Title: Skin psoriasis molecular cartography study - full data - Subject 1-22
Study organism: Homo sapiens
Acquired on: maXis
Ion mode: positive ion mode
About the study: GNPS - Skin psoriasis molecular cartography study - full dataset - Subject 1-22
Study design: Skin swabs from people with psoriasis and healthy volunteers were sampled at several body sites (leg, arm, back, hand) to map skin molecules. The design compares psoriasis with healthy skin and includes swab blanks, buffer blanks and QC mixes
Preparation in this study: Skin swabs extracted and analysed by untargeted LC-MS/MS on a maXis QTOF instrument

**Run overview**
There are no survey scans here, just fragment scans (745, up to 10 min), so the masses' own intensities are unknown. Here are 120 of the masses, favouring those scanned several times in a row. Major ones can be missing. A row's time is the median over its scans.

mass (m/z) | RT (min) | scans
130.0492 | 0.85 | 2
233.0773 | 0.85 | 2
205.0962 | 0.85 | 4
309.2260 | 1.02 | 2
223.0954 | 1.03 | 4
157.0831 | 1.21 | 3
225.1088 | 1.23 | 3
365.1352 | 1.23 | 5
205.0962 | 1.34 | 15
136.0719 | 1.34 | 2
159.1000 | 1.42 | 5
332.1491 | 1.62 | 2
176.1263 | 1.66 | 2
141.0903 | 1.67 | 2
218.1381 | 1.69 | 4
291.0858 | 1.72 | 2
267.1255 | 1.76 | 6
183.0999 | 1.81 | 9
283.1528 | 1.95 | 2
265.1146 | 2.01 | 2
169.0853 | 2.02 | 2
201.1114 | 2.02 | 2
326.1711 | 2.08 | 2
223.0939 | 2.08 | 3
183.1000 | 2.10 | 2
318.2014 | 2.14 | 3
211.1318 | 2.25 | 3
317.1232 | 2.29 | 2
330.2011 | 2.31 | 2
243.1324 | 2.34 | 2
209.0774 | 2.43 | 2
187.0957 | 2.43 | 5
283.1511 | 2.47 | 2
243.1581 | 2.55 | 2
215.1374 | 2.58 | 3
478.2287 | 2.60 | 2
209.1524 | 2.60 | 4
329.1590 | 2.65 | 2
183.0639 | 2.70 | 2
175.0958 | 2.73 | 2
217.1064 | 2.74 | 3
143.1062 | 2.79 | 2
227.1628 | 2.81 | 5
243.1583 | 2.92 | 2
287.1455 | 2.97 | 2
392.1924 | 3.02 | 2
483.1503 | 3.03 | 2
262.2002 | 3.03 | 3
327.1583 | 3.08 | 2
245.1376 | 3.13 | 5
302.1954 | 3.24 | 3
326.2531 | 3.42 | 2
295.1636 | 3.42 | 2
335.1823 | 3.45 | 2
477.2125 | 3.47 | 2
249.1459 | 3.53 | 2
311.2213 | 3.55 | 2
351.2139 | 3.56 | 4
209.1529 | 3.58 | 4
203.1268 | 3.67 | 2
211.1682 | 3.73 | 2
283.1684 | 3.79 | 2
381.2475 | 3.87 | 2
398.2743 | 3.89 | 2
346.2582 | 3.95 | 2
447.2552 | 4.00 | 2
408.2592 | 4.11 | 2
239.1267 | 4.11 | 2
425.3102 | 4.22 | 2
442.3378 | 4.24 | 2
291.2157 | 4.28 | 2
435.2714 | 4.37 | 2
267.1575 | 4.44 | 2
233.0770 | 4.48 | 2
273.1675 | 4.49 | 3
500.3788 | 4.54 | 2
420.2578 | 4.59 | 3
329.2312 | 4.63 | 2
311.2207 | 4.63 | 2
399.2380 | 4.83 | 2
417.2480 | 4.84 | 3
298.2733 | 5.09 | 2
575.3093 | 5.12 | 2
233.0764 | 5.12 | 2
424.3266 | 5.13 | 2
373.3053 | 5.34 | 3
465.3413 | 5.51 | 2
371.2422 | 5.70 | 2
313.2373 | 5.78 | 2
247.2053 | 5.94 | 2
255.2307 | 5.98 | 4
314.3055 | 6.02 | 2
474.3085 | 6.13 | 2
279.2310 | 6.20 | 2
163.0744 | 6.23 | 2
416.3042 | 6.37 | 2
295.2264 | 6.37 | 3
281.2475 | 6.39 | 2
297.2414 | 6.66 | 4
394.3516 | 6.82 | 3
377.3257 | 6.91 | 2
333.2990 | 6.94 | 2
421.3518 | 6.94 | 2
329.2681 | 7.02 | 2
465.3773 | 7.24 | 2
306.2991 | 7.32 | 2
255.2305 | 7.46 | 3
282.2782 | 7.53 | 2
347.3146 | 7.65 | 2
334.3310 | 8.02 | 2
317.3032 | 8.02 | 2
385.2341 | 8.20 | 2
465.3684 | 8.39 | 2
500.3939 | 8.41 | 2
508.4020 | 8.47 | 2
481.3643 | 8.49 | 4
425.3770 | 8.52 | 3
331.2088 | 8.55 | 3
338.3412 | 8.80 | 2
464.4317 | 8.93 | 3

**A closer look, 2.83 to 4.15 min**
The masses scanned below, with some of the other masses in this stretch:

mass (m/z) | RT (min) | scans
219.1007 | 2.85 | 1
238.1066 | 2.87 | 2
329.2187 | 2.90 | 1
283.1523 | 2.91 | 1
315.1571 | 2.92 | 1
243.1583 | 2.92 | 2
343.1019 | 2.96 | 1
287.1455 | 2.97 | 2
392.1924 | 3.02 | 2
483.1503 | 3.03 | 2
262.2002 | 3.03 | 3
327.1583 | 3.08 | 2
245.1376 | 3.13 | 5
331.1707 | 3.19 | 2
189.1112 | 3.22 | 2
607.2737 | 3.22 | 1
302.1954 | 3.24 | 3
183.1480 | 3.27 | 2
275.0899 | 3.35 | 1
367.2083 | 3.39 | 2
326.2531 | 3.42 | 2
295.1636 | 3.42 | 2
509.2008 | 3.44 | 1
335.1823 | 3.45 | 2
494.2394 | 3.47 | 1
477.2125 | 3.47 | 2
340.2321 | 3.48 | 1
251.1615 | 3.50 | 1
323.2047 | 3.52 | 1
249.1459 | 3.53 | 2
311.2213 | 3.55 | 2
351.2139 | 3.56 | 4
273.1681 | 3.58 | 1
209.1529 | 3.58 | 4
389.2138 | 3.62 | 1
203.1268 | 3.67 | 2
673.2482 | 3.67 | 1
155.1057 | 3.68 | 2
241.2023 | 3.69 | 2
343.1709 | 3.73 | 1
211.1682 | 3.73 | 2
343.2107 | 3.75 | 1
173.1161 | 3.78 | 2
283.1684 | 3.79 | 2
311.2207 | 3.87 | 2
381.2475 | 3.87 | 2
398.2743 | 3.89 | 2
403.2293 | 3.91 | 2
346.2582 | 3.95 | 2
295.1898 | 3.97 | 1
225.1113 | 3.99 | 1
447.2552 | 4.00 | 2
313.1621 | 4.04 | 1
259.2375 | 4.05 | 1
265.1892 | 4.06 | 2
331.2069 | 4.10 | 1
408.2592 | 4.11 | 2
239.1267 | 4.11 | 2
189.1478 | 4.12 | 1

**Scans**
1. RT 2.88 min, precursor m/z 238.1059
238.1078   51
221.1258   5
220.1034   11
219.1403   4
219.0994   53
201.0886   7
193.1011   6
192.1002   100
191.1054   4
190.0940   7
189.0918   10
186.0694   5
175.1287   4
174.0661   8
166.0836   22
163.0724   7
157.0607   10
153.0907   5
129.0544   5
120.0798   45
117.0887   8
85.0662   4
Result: [M+H]+ of C12H15NO4; best candidate, uncertain: N-lactoyl-phenylalanine, CC(O)C(=O)NC(Cc1ccccc1)C(=O)O. Confidence 0.57. Likely class: Carboxylic acids and derivatives. This scan alone may not settle the call.
Structure candidates for C12H15NO4 [M+H]+, most likely first: N-lactoyl-phenylalanine, CC(O)C(=O)NC(Cc1ccccc1)C(=O)O, p=57% | 3-hydroxypropionyl phenylalanine, O=C(CCO)NC(Cc1ccccc1)C(=O)O, p=6% | none of these, p=37%
Peak assignments: 120.0798 = C8H10N+ | 129.0544 = C6H9O3+ | 153.0907 = C9H13O2+ | 192.1002 = C11H14NO2+ | 238.1078 = C12H16NO4+ (precursor)

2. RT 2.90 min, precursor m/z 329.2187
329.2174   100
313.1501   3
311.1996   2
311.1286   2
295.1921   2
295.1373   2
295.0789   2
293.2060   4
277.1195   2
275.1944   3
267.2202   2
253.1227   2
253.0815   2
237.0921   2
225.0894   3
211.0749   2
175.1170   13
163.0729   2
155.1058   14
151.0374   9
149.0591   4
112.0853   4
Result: Composition C15H29N4O4+; not identified further. This scan alone may not settle the call. Confidence 0.94.
Peak assignments: 112.0853 = C5H10N3+ | 149.0591 = C9H9O2+ | 151.0374 = C8H7O3+ | 155.1058 = C9H15O2+ | 163.0729 = C8H9N3O+• | 175.1170 = C6H15N4O2+ | 275.1944 = C13H27N2O4+ | 329.2174 = C15H29N4O4+ (precursor)

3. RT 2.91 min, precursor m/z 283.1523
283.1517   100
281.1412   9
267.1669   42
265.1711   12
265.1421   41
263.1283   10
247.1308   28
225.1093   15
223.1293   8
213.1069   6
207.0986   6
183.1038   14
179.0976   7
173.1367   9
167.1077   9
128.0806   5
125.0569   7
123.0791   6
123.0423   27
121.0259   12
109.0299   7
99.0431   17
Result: Tentative composition C15H23O5+. This scan alone may not settle the call.

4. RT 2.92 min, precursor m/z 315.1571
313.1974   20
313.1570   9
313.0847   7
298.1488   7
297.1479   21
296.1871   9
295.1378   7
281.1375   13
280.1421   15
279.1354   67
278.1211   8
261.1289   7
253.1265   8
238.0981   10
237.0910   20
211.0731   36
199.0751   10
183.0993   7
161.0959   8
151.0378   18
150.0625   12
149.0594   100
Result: C19H23O4+; most likely C19H22O4 as [M+H]+. No structure assigned. Confidence 0.80.
Peak assignments: 149.0594 = C9H9O2+ | 151.0378 = C8H7O3+ | 161.0959 = C11H13O+ | 183.0993 = C10H15O3+ | 199.0751 = C13H11O2+ | 211.0731 = C14H11O2+ | 237.0910 = C16H13O2+ | 279.1354 = C19H19O2+ | 280.1421 = C19H20O2+• | 297.1479 = C19H21O3+

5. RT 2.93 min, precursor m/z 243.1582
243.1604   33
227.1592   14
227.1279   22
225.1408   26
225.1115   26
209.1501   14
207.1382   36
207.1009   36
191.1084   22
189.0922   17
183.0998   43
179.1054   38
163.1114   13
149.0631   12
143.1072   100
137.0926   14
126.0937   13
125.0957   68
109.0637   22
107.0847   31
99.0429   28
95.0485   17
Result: C13H23O4+; most likely C13H22O4 as [M+H]+. No structure assigned.

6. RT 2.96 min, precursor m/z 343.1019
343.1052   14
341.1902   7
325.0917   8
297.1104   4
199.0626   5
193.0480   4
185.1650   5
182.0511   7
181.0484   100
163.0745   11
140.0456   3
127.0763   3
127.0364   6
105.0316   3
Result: Composition C15H19O9+; not identified further. This scan alone may not settle the call. Confidence 0.93.
Structure candidates for C15H20O10 [M+H-H2O]+, most likely first: COc1cc(C(=O)OCC2OC(O)C(O)C(O)C2O)cc(OC)c1O, p=25% | Benzoic acid + 1O, 2MeO, O-Hex, COc1cc(C(=O)OC2OC(CO)C(O)C(O)C2O)cc(OC)c1O, p=5% | none of these, p=70%
Peak assignments: 163.0745 = C10H11O2+ | 181.0484 = C9H9O4+ | 325.0917 = C15H17O8+

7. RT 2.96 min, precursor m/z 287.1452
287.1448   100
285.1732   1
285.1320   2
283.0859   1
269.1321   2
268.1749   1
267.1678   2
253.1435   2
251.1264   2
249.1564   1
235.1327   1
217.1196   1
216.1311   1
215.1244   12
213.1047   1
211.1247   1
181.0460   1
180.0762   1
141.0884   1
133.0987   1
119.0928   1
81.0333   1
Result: C12H24NaO6+; most likely C12H24O6 as [M+Na]+. No structure assigned. This scan alone may not settle the call. Confidence 0.86.
Structure candidates for C12H24O6 [M+Na]+, most likely first: 3-[2-[2-(2-propoxyethoxy)ethoxy]ethoxy]propanoic acid, CCCOCCOCCOCCOCCC(=O)O, p=21% | CC(O)COC(C)COC(C)COC(C)C(=O)O (in silico), p=4% | none of these, p=75%
Peak assignments: 81.0333 = C5H5O+ | 141.0884 = C6H14NaO2+ | 215.1244 = C9H20NaO4+ | 287.1448 = C12H24NaO6+ (precursor)

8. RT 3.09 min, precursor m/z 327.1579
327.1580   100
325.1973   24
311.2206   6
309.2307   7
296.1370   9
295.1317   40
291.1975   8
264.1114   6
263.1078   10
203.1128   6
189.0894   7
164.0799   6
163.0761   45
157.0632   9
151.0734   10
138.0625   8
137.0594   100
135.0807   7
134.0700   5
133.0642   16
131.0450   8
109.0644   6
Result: Composition C20H23O4+; not identified further. Confidence 1.00.
Peak assignments: 109.0644 = C7H9O+ | 133.0642 = C9H9O+ | 135.0807 = C9H11O+ | 137.0594 = C8H9O2+ | 151.0734 = C9H11O2+ | 157.0632 = C11H9O+ | 189.0894 = C12H13O2+ | 295.1317 = C19H19O3+ | 327.1580 = C20H23O4+ (precursor)

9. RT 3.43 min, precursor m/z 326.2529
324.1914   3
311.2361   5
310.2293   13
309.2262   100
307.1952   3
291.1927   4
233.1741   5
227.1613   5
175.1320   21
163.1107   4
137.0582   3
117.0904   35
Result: C15H36NO6+; most likely C15H32O6 as [M+NH4]+. No structure assigned. Confidence 0.95. Likely class: Organooxygen compounds.
Structure candidates for C15H32O6 [M+NH4]+, most likely first: OCCCOCCCOCCCOCCCOCCCO, p=35% | PPG (5), CC(O)COC(C)COC(C)COC(C)COC(C)CO, p=14% | CC(O)COCC(C)OC(C)COCC(C)OC(C)CO, p=5% | none of these, p=46%
Peak assignments: 117.0904 = C6H13O2+ | 175.1320 = C9H19O3+ | 227.1613 = C13H23O3+ | 233.1741 = C12H25O4+ | 309.2262 = C15H33O6+

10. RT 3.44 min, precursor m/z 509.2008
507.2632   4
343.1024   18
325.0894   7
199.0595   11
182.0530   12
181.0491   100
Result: C25H33O11+; most likely C25H32O11 as [M+H]+. No structure assigned. Confidence 0.97. Likely class: Tannins.
Peak assignments: 181.0491 = C9H9O4+ | 199.0595 = C9H11O5+ | 325.0894 = C15H17O8+ | 343.1024 = C15H19O9+

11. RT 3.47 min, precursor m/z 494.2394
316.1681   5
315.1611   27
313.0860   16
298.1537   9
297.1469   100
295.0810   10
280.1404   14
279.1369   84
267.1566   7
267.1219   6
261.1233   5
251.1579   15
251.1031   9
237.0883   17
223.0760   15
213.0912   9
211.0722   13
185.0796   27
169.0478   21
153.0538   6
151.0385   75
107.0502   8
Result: C25H36NO9+; most likely C25H32O9 as [M+NH4]+. No structure assigned. Confidence 0.98.
Peak assignments: 151.0385 = C8H7O3+ | 153.0538 = C8H9O3+ | 169.0478 = C8H9O4+ | 185.0796 = C9H13O4+ | 213.0912 = C14H13O2+ | 237.0883 = C16H13O2+ | 267.1219 = C14H19O5+ | 267.1566 = C15H23O4+ | 295.0810 = C14H15O7+ | 297.1469 = C19H21O3+ | 315.1611 = C12H27O9+ | 316.1681 = C22H22NO+

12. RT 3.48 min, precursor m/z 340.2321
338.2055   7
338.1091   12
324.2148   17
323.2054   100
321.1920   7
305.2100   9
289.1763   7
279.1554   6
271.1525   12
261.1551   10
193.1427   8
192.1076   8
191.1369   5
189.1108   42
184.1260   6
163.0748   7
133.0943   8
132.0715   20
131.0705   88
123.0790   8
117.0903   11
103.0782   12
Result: C15H34NO7+; most likely C15H30O7 as [M+NH4]+. No structure assigned. Confidence 0.92.
Structure candidates for C15H30O7 [M+NH4]+, most likely first: CC(O)COC(C)COC(C)COC(C)COC(C)C(=O)O (in silico), p=19% | none of these, p=81%
Peak assignments: 117.0903 = C6H13O2+ | 123.0790 = C8H11O+ | 131.0705 = C6H11O3+ | 163.0748 = C10H11O2+ | 193.1427 = C9H21O4+ | 323.2054 = C15H31O7+

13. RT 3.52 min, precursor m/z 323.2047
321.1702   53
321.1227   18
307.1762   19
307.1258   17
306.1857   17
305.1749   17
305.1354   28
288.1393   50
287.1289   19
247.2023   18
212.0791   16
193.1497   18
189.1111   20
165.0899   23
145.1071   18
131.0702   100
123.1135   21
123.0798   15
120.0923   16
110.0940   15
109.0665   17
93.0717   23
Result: Comes out with scan 12, and the two masses fit one molecule, C15H30O7, as [M+NH4]+ there and [M+H]+ here. So this ion is probably C15H31O7+.

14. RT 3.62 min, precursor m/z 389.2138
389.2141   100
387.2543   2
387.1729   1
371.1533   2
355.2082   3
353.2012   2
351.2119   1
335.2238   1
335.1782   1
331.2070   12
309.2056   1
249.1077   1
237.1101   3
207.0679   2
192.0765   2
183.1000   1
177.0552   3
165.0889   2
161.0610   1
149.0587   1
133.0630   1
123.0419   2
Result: C17H34NaO8+; most likely C17H34O8 as [M+Na]+. No structure assigned. Another ion of the same compound would help confirm this. Confidence 0.88.
Peak assignments: 123.0419 = C5H8NaO2+ | 133.0630 = C9H9O+ | 149.0587 = C9H9O2+ | 183.1000 = C10H15O3+ | 192.0765 = C11H12O3+• | 331.2070 = C15H32NaO6+ | 389.2141 = C17H34NaO8+ (precursor)

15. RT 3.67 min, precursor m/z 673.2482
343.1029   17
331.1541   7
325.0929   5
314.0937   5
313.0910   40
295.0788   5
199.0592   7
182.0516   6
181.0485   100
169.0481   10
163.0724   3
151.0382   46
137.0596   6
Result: Composition C34H41O14+; not identified further. Confidence 0.97.
Peak assignments: 137.0596 = C8H9O2+ | 151.0382 = C8H7O3+ | 169.0481 = C8H9O4+ | 181.0485 = C9H9O4+ | 199.0592 = C9H11O5+ | 295.0788 = C14H15O7+ | 313.0910 = C14H17O8+ | 331.1541 = C19H23O5+ | 343.1029 = C15H19O9+

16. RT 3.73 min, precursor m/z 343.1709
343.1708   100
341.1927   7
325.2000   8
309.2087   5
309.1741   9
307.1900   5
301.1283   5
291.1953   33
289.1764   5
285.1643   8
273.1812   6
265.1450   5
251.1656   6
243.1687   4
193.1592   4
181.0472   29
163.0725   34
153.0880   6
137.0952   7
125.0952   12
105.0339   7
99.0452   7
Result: Tentative composition C15H28NaO7+. Another ion of the same compound would help confirm this.

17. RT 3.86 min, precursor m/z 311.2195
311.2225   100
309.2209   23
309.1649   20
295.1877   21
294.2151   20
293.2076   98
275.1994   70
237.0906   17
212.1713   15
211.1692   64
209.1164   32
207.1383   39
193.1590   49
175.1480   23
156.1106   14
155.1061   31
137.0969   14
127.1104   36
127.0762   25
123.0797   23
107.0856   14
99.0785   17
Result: Composition C18H31O4+; not identified further. Confidence 0.99.
Peak assignments: 107.0856 = C8H11+ | 123.0797 = C8H11O+ | 127.1104 = C8H15O+ | 155.1061 = C9H15O2+ | 175.1480 = C13H19+ | 193.1590 = C13H21O+ | 207.1383 = C13H19O2+ | 209.1164 = C12H17O3+ | 211.1692 = C13H23O2+ | 275.1994 = C18H27O2+ | 293.2076 = C18H29O3+ | 294.2151 = C18H30O3+• | 295.1877 = C17H27O4+ | 311.2225 = C18H31O4+ (precursor)

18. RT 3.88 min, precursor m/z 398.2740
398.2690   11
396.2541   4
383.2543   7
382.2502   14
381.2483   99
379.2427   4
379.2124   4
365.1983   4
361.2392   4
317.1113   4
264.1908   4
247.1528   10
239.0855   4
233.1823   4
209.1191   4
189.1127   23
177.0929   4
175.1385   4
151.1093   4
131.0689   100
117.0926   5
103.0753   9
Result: Composition C18H40NO8+; not identified further. Confidence 0.98.
Peak assignments: 103.0753 = C5H11O2+ | 131.0689 = C6H11O3+ | 189.1127 = C12H15NO+• | 381.2483 = C18H37O8+ | 398.2690 = C18H40NO8+ (precursor)

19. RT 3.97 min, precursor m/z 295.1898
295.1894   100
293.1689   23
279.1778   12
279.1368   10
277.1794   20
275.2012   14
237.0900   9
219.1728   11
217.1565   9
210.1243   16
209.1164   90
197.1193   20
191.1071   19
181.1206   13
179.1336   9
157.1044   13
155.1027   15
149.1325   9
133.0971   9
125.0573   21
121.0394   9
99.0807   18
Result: Composition C17H27O4+; not identified further. Confidence 0.95.
Peak assignments: 99.0807 = C6H11O+ | 149.1325 = C11H17+ | 181.1206 = C11H17O2+ | 191.1071 = C12H15O2+ | 209.1164 = C12H17O3+ | 210.1243 = C12H18O3+• | 217.1565 = C15H21O+ | 219.1728 = C15H23O+ | 277.1794 = C17H25O3+ | 295.1894 = C17H27O4+ (precursor)

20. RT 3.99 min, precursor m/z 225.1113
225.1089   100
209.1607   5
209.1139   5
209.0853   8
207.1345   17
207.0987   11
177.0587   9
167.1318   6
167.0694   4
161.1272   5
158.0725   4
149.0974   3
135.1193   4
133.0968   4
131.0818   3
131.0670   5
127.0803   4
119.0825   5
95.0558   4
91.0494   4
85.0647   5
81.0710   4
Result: Tentative composition C12H17O4+.

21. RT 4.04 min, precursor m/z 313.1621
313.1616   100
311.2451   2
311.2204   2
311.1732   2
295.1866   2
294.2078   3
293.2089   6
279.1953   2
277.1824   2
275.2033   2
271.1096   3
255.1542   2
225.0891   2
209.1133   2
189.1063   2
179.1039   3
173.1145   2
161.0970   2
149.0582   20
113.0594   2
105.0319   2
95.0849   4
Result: Composition C14H26NaO6+; not identified further. Another ion of the same compound would help confirm this. Confidence 0.92.
Peak assignments: 95.0849 = C7H11+ | 105.0319 = C7H5O+ | 113.0594 = C6H9O2+ | 149.0582 = C9H9O2+ | 179.1039 = C9H16NaO2+ | 209.1133 = C10H18NaO3+ | 255.1542 = C12H24NaO4+ | 313.1616 = C14H26NaO6+ (precursor)

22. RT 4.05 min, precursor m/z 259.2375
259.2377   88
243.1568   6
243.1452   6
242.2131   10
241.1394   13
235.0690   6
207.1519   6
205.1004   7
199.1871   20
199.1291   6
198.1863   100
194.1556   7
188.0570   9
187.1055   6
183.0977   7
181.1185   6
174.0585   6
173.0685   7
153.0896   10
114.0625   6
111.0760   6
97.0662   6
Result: Tentative composition C14H31N2O2+.

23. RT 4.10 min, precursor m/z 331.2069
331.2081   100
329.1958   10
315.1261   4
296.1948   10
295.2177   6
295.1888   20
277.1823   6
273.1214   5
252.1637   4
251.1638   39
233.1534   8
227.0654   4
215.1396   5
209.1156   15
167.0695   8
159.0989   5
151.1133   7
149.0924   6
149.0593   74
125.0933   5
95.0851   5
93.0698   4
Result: By mass alone: 95.0851 C7H11+, 93.0698 C7H9+.

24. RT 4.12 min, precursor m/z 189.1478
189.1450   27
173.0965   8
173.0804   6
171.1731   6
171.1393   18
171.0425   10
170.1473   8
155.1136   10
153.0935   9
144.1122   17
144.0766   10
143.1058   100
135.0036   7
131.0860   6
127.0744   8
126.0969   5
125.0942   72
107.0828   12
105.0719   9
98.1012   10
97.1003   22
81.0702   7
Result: C10H21O3+; most likely C10H20O3 as [M+H]+. No structure assigned. This scan alone may not settle the call. Confidence 0.87.
Structure candidates for C10H20O3 [M+H]+, most likely first: r-ethyl-3-hydroxyoctanoate, CCCCCC(O)CC(=O)OCC, p=20% | ethyl 8-hydroxyoctanoate, CCOC(=O)CCCCCCCO, p=7% | ethyl 5-hydroxyoctanoate, CCCC(O)CCCC(=O)OCC, p=3% | none of these, p=70%
Peak assignments: 81.0702 = C6H9+ | 97.1003 = C7H13+ | 125.0942 = C8H13O+ | 127.0744 = C7H11O2+ | 143.1058 = C8H15O2+

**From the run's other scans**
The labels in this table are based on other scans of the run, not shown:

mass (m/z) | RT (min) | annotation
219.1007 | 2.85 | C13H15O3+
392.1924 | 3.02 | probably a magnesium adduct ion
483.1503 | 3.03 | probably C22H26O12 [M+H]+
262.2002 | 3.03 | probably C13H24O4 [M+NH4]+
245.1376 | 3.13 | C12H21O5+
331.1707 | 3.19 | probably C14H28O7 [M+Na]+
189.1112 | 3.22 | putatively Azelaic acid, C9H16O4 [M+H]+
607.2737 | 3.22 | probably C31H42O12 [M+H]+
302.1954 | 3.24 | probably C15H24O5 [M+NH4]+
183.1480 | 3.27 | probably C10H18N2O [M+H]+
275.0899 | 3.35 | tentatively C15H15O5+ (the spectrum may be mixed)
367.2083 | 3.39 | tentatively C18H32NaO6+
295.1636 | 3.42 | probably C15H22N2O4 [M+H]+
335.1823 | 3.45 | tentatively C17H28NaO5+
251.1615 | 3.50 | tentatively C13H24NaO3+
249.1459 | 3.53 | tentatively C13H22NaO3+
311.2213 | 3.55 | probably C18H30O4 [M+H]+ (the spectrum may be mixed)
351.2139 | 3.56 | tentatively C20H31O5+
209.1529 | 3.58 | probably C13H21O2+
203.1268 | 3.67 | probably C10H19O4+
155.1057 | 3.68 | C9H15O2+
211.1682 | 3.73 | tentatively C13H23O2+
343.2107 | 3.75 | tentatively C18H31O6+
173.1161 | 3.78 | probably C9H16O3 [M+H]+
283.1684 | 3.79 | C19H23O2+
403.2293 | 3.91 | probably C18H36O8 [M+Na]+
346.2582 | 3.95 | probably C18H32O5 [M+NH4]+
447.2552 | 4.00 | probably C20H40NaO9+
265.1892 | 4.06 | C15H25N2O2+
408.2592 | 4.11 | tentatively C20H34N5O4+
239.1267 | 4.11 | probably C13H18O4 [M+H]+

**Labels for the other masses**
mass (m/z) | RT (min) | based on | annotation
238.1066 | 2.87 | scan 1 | tentatively N-lactoyl-phenylalanine, C12H15NO4 [M+H]+
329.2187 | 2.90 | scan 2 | probably C15H29N4O4+
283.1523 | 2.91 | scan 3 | tentatively C15H23O5+
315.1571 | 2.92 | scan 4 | probably C19H22O4 [M+H]+
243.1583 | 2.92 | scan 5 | probably C13H22O4 [M+H]+
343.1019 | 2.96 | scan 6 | probably C15H19O9+
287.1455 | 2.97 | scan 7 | probably C12H24O6 [M+Na]+
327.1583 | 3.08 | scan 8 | C20H23O4+
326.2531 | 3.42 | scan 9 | probably C15H32O6 [M+NH4]+
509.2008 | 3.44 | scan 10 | probably C25H32O11 [M+H]+
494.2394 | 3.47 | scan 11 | probably C25H32O9 [M+NH4]+
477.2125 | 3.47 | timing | probably [M+H]+ of the molecule that gives 494.2394 (C25H32O9)
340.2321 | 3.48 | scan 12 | probably C15H30O7 [M+NH4]+
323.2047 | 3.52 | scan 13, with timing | probably [M+H]+ of the molecule that gives 340.2321 (C15H30O7)
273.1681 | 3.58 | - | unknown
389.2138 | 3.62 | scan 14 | probably C17H34O8 [M+Na]+
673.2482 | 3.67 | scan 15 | C34H41O14+
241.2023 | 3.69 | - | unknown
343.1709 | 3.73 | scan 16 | tentatively C15H28NaO7+
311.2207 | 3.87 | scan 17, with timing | probably [M+H-H2O]+ of the molecule that gives 346.2582 (C18H32O5)
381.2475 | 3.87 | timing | probably [M+H]+ of the molecule that gives 403.2293 (C18H36O8)
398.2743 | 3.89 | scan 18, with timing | probably [M+NH4]+ of the molecule that gives 403.2293 (C18H36O8)
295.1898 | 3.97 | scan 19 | C17H27O4+
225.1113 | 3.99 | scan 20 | tentatively C12H17O4+
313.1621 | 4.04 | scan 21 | probably C14H26NaO6+
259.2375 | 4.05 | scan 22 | tentatively C14H31N2O2+
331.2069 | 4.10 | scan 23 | unknown
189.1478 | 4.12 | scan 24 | probably C10H20O3 [M+H]+

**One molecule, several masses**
- At 3.47 min, 2 masses probably come from one molecule, C25H32O9: 494.2394 [M+NH4]+ and 477.2125 [M+H]+.
- At 3.48 min, 2 masses probably come from one molecule, C15H30O7: 340.2321 [M+NH4]+ and 323.2047 [M+H]+.
- At 3.91 min, 3 masses probably come from one molecule, C18H36O8: 403.2293 [M+Na]+, 381.2475 [M+H]+ and 398.2743 [M+NH4]+.
- At 3.95 min, 2 masses probably come from one molecule, C18H32O5: 346.2582 [M+NH4]+ and 311.2207 [M+H-H2O]+.